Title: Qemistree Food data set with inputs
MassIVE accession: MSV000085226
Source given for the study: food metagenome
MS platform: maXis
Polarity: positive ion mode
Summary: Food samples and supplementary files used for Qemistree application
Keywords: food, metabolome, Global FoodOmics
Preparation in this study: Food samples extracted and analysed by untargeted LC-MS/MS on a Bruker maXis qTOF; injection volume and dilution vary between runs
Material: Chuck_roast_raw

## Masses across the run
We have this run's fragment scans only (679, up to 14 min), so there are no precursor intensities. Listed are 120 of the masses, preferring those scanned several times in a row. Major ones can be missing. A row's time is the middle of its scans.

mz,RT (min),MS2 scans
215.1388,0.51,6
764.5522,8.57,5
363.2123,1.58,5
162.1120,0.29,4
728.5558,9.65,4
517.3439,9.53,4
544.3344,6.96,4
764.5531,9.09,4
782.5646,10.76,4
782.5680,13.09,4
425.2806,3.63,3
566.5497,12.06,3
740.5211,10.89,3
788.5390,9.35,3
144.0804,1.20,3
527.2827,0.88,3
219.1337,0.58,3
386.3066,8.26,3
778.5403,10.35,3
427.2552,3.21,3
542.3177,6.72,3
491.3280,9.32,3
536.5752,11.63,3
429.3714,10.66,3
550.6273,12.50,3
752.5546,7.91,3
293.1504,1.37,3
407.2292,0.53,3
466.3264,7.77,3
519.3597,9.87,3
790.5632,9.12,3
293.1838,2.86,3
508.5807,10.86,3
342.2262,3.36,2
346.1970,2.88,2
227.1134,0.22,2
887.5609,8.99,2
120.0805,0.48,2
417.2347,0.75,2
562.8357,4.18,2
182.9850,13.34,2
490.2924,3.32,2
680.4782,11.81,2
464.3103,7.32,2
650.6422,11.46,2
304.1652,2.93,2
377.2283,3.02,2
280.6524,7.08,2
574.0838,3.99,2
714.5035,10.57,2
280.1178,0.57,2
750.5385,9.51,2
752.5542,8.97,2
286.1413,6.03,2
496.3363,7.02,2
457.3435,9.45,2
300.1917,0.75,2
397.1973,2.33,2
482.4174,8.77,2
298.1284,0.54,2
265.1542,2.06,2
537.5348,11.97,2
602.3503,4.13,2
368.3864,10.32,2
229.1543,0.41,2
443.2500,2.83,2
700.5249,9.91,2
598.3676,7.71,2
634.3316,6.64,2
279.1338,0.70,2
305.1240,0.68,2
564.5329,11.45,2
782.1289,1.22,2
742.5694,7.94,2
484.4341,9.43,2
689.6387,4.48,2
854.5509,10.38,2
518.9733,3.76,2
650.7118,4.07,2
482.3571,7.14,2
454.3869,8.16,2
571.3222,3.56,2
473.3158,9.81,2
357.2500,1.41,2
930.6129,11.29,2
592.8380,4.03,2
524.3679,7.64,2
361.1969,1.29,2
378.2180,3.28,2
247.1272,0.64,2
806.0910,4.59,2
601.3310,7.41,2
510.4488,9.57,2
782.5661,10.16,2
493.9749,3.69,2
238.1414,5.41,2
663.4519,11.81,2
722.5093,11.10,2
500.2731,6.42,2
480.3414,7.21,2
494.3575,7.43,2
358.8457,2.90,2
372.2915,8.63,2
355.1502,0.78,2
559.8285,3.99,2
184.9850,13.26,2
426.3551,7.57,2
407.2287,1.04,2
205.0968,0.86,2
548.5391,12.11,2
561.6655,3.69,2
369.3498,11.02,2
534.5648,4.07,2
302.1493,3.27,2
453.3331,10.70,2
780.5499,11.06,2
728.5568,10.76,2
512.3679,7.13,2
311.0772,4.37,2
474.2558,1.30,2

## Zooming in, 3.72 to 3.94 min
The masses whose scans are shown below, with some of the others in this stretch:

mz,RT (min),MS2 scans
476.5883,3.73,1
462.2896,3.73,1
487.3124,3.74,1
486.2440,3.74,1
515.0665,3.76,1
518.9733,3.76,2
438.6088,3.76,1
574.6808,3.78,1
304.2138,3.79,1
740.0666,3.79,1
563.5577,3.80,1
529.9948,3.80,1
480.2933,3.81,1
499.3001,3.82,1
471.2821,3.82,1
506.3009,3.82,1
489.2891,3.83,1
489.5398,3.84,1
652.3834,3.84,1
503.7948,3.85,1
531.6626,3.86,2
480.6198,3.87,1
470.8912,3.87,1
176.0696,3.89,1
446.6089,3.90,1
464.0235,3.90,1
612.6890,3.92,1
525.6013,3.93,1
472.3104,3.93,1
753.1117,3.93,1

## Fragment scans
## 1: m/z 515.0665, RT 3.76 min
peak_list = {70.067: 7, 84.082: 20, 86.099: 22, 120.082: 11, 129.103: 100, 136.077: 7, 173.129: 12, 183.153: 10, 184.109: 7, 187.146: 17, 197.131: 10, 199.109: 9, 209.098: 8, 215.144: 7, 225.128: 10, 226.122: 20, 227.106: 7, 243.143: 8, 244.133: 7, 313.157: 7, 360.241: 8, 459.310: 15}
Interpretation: Low-mass fragments fit 129.103 C6H13N2O+, 84.082 C5H10N+. Possible markers: 84.082 (lysine or pipecolate immonium). No confident formula. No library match.

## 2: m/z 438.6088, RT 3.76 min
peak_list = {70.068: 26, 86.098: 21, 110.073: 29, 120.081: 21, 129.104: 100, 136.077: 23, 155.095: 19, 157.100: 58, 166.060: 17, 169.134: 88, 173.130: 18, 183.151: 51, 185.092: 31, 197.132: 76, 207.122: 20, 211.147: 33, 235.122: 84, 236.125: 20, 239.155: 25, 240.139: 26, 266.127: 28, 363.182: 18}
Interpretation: Low-mass fragments fit 129.104 C6H13N2O+, 86.098 C5H12N+. Possible markers: 86.098 (leucine or isoleucine immonium). No confident formula. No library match.

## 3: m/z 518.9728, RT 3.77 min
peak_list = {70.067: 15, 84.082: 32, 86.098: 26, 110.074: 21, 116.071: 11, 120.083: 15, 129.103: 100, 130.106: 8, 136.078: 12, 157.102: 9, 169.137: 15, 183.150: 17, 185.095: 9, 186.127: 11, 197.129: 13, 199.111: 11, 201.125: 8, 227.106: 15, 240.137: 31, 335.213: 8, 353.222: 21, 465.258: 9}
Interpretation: Low-mass fragments fit 129.103 C6H13N2O+, 116.071 C5H10NO2+, 86.098 C5H12N+. Possible markers: 86.098 (leucine or isoleucine immonium). No confident formula. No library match.

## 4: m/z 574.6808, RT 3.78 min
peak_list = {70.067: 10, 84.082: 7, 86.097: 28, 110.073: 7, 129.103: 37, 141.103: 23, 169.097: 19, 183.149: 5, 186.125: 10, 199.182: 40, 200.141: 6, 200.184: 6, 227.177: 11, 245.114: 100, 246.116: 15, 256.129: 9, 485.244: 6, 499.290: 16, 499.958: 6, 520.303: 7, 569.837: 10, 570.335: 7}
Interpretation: Low-mass fragments fit 86.097 C5H12N+, 84.082 C5H10N+. Possible markers: 86.097 (leucine or isoleucine immonium). No confident formula. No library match.

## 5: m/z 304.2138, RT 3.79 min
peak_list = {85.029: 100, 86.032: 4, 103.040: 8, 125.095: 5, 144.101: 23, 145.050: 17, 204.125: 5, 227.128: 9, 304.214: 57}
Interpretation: Probably CAR 8:0;O, C15H29NO5, as [M+H]+. (p = 0.79).
Fragment ions: 85.029: C4H5O2+; 103.040: C4H7O3+; 125.095: C8H13O+ loss of C7H17NO4; 144.101: C7H14NO2+ loss of C8H16O3; 145.050: C6H9O4+ loss of C9H21NO; 204.125: C9H18NO4+ loss of C6H12O; 227.128: C12H19O4+; 304.214: precursor

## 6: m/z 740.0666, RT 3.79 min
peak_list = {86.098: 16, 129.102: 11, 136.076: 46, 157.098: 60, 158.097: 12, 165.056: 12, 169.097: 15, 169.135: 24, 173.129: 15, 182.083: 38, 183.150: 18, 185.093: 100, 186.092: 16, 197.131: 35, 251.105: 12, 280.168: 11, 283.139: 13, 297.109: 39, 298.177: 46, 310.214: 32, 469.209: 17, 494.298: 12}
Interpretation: Low-mass fragments fit 86.098 C5H12N+. Possible markers: 86.098 (leucine or isoleucine immonium). No confident formula. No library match.

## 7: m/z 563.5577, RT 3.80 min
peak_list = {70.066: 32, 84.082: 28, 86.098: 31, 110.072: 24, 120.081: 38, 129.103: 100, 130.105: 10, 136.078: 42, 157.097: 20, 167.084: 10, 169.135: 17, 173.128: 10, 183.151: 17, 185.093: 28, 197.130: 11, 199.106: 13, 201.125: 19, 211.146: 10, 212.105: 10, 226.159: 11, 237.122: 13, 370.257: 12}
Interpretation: Low-mass fragments fit 86.098 C5H12N+, 84.082 C5H10N+, 70.066 C4H8N+. Possible markers: 86.098 (leucine or isoleucine immonium), 84.082 (lysine or pipecolate immonium), 70.066 (proline immonium). No confident formula. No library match.

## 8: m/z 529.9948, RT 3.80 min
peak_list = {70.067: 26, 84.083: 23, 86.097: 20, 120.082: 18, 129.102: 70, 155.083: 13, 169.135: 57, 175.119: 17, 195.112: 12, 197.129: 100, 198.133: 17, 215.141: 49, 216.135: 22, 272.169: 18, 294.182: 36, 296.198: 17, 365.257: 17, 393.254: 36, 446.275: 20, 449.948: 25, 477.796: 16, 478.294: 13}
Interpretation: Low-mass fragments fit 169.135 C9H17N2O+, 86.097 C5H12N+. Possible markers: 86.097 (leucine or isoleucine immonium). No confident formula. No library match.

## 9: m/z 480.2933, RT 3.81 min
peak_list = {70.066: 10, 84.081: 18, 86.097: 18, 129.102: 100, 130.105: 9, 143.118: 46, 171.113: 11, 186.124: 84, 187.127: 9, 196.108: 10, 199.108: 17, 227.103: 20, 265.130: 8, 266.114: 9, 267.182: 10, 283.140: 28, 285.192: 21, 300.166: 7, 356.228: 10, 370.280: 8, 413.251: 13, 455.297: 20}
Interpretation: Low-mass fragments fit 86.097 C5H12N+, 84.081 C5H10N+, 70.066 C4H8N+. Possible markers: 86.097 (leucine or isoleucine immonium), 84.081 (lysine or pipecolate immonium). No confident formula. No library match.

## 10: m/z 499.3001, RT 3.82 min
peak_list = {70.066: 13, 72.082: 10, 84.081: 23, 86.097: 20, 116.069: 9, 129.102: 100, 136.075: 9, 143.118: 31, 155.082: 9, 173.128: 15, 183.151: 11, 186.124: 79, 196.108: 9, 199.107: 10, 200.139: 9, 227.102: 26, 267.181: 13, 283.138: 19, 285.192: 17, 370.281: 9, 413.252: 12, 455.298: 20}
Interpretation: Tentative composition C21H39N8O6+. This spectrum alone may not be enough to confirm it. (p = 0.56).
Fragment ions: 70.066: C4H8N+; 72.082: C4H10N+; 84.081: C5H10N+; 86.097: C5H12N+; 116.069: C5H10NO2+; 129.102: C6H13N2O+; 136.075: C8H10NO+; 143.118: C7H15N2O+; 155.082: C7H11N2O2+; 173.128: C8H17N2O2+; 186.124: C8H16N3O2+; 196.108: C9H14N3O2+; 199.107: C9H15N2O3+; 200.139: C9H18N3O2+; 370.281: C18H36N5O3+ loss of C3H3N3O3; 413.252: C18H33N6O5+ loss of C3H6N2O

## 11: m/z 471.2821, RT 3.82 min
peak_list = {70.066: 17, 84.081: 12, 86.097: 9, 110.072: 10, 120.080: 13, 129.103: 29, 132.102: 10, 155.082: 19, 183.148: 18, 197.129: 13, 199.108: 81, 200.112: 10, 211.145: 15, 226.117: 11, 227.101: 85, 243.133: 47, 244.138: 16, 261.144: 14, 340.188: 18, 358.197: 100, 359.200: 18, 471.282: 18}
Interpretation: Likely formula C22H38N4O7 ([M+H]+, ion C22H39N4O7+). (p = 0.97).
Fragment ions: 70.066: C4H8N+; 84.081: C5H10N+; 86.097: C5H12N+; 110.072: C5H8N3+; 120.080: C8H10N+; 129.103: C6H13N2O+; 132.102: C6H14NO2+; 155.082: C7H11N2O2+; 183.148: C10H19N2O+; 197.129: C10H17N2O2+; 199.108: C9H15N2O3+; 226.117: C10H16N3O3+; 227.101: C10H15N2O4+; 243.133: C11H19N2O4+; 261.144: C11H21N2O5+; 471.282: precursor

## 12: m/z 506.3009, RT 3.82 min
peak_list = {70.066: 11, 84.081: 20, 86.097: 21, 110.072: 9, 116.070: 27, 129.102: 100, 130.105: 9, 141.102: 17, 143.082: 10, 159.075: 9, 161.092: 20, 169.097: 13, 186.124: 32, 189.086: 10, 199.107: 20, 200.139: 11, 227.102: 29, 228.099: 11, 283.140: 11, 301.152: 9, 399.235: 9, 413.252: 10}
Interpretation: Low-mass fragments fit 116.070 C5H10NO2+, 86.097 C5H12N+, 84.081 C5H10N+, 70.066 C4H8N+. Possible markers: 86.097 (leucine or isoleucine immonium), 84.081 (lysine or pipecolate immonium). No confident formula. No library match.

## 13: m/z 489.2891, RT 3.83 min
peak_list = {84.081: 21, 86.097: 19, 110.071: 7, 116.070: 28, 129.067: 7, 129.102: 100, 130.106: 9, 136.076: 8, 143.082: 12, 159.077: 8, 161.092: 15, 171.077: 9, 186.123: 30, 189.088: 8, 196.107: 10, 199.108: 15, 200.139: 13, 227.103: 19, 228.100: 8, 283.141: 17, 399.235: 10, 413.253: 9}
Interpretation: Composition C22H41N4O8+; not identified further. Another ion of the same compound would help confirm this. (p = 0.93).
Fragment ions: 84.081: C5H10N+; 86.097: C5H12N+; 110.071: C5H8N3+; 116.070: C5H10NO2+; 129.067: C5H9N2O2+; 129.102: C6H13N2O+; 136.076: C8H10NO+; 143.082: C6H11N2O2+; 159.077: C6H11N2O3+; 161.092: C6H13N2O3+; 171.077: C7H11N2O3+; 186.123: C8H16N3O2+; 189.088: C7H13N2O4+; 196.107: C9H14N3O2+; 199.108: C9H15N2O3+; 200.139: C9H18N3O2+; 228.100: C14H14NO2+

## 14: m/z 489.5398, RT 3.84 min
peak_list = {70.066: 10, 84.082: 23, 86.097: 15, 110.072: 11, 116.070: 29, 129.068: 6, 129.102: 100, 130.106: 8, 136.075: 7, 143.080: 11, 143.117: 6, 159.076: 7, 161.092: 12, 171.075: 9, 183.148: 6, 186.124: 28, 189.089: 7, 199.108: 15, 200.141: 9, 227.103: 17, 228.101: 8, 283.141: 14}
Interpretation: Low-mass fragments fit 116.070 C5H10NO2+, 86.097 C5H12N+, 84.082 C5H10N+, 70.066 C4H8N+. Possible markers: 84.082 (lysine or pipecolate immonium). No confident formula. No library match.

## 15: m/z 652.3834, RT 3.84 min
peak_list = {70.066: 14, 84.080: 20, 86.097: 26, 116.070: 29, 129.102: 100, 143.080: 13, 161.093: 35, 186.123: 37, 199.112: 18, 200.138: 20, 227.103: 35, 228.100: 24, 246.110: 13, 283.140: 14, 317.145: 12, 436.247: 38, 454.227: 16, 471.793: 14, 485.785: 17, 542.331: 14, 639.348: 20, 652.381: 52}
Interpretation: Low-mass fragments fit 116.070 C5H10NO2+, 86.097 C5H12N+, 84.080 C5H10N+, 70.066 C4H8N+. Possible markers: 86.097 (leucine or isoleucine immonium), 84.080 (lysine or pipecolate immonium). No confident formula. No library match.

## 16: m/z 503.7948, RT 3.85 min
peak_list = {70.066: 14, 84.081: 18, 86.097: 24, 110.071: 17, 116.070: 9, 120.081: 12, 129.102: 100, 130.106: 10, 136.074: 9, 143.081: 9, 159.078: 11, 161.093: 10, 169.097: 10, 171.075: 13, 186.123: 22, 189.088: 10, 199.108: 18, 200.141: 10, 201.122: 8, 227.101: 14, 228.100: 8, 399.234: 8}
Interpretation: Low-mass fragments fit 116.070 C5H10NO2+, 86.097 C5H12N+, 84.081 C5H10N+, 70.066 C4H8N+. Possible markers: 86.097 (leucine or isoleucine immonium), 84.081 (lysine or pipecolate immonium). No confident formula. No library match.

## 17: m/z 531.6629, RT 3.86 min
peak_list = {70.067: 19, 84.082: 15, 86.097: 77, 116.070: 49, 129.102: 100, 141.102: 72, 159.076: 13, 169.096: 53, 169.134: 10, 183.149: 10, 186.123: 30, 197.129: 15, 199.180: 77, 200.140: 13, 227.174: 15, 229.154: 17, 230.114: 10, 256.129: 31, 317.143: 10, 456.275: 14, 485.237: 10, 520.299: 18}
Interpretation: Low-mass fragments fit 116.070 C5H10NO2+, 86.097 C5H12N+, 84.082 C5H10N+. Possible markers: 86.097 (leucine or isoleucine immonium), 84.082 (lysine or pipecolate immonium). No confident formula. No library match.

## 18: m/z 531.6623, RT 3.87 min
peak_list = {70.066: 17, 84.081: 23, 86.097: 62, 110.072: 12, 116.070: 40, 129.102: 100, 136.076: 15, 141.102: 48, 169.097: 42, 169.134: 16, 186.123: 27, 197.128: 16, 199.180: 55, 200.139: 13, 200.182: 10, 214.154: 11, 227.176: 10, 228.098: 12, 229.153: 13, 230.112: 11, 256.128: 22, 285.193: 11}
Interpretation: Low-mass fragments fit 116.070 C5H10NO2+, 86.097 C5H12N+, 84.081 C5H10N+, 70.066 C4H8N+. Possible markers: 86.097 (leucine or isoleucine immonium), 84.081 (lysine or pipecolate immonium), 70.066 (proline immonium). No confident formula. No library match.

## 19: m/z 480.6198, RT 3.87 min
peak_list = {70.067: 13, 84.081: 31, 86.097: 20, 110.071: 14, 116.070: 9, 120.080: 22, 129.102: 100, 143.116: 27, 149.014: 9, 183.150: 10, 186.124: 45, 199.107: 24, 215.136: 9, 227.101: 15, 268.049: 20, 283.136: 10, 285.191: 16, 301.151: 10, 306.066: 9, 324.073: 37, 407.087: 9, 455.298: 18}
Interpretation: Low-mass fragments fit 116.070 C5H10NO2+, 86.097 C5H12N+, 84.081 C5H10N+. Possible markers: 86.097 (leucine or isoleucine immonium), 84.081 (lysine or pipecolate immonium). No confident formula. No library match.

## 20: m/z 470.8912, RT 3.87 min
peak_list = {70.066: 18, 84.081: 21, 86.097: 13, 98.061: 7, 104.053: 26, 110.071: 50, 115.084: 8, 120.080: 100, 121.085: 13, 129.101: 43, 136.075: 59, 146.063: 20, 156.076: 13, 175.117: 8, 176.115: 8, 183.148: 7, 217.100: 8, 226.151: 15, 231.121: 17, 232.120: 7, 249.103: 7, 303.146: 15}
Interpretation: Low-mass fragments fit 115.084 C5H11N2O+, 98.061 C5H8NO+, 86.097 C5H12N+, 84.081 C5H10N+, 70.066 C4H8N+. Possible markers: 84.081 (lysine or pipecolate immonium), 70.066 (proline immonium). No confident formula. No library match.

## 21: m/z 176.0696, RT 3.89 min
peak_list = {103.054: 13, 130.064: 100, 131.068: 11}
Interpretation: [M+H]+ of C10H9NO2, probably Indole-3-acetic acid, O=C(O)Cc1c[nH]c2ccccc12. (p = 0.71).
Fragment ions: 103.054: C8H7+ loss of C2H3NO2; 130.064: C9H8N+ indolylmethyl (quinolinium)
Structure candidates for C10H9NO2 [M+H]+, most likely first: Indole-3-acetic acid, O=C(O)Cc1c[nH]c2ccccc12 (71%); other (29%)

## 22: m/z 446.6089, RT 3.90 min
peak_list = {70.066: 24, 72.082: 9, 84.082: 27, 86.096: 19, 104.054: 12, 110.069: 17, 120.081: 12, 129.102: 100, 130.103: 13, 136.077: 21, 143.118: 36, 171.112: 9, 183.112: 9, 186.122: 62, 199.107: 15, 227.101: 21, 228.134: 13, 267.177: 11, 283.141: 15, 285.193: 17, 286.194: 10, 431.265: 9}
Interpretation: Low-mass fragments fit 86.096 C5H12N+, 84.082 C5H10N+, 72.082 C4H10N+, 70.066 C4H8N+. Possible markers: 86.096 (leucine or isoleucine immonium), 84.082 (lysine or pipecolate immonium), 70.066 (proline immonium). No confident formula. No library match.

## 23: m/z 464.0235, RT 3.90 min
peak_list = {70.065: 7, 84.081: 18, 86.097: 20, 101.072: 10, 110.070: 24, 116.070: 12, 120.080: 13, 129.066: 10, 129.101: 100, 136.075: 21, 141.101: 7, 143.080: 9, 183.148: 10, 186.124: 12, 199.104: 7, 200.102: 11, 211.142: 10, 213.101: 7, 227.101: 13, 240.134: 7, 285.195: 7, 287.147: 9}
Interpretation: Low-mass fragments fit 116.070 C5H10NO2+, 101.072 C4H9N2O+, 86.097 C5H12N+, 84.081 C5H10N+, 70.065 C4H8N+. Possible markers: 86.097 (leucine or isoleucine immonium), 84.081 (lysine or pipecolate immonium). No confident formula. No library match.

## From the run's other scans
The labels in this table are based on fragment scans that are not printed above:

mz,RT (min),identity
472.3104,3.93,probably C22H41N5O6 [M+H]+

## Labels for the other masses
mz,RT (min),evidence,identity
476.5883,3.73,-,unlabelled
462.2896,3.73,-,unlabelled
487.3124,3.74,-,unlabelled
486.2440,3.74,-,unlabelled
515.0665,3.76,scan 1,unlabelled
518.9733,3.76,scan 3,unlabelled
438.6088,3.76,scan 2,unlabelled
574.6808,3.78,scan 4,unlabelled
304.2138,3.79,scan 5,"likely CAR 8:0;O, C15H29NO5 [M+H]+"
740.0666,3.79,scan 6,unlabelled
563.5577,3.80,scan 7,unlabelled
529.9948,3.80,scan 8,unlabelled
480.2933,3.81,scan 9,unlabelled
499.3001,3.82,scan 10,tentatively C21H39N8O6+
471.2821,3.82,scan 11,probably C22H38N4O7 [M+H]+
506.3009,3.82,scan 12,unlabelled
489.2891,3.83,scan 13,probably C22H41N4O8+
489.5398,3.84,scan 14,unlabelled
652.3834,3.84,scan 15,unlabelled
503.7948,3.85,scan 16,unlabelled
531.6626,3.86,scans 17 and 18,unlabelled
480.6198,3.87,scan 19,unlabelled
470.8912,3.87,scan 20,unlabelled
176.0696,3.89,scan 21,"likely Indole-3-acetic acid, C10H9NO2 [M+H]+"
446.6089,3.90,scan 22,unlabelled
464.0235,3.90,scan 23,unlabelled
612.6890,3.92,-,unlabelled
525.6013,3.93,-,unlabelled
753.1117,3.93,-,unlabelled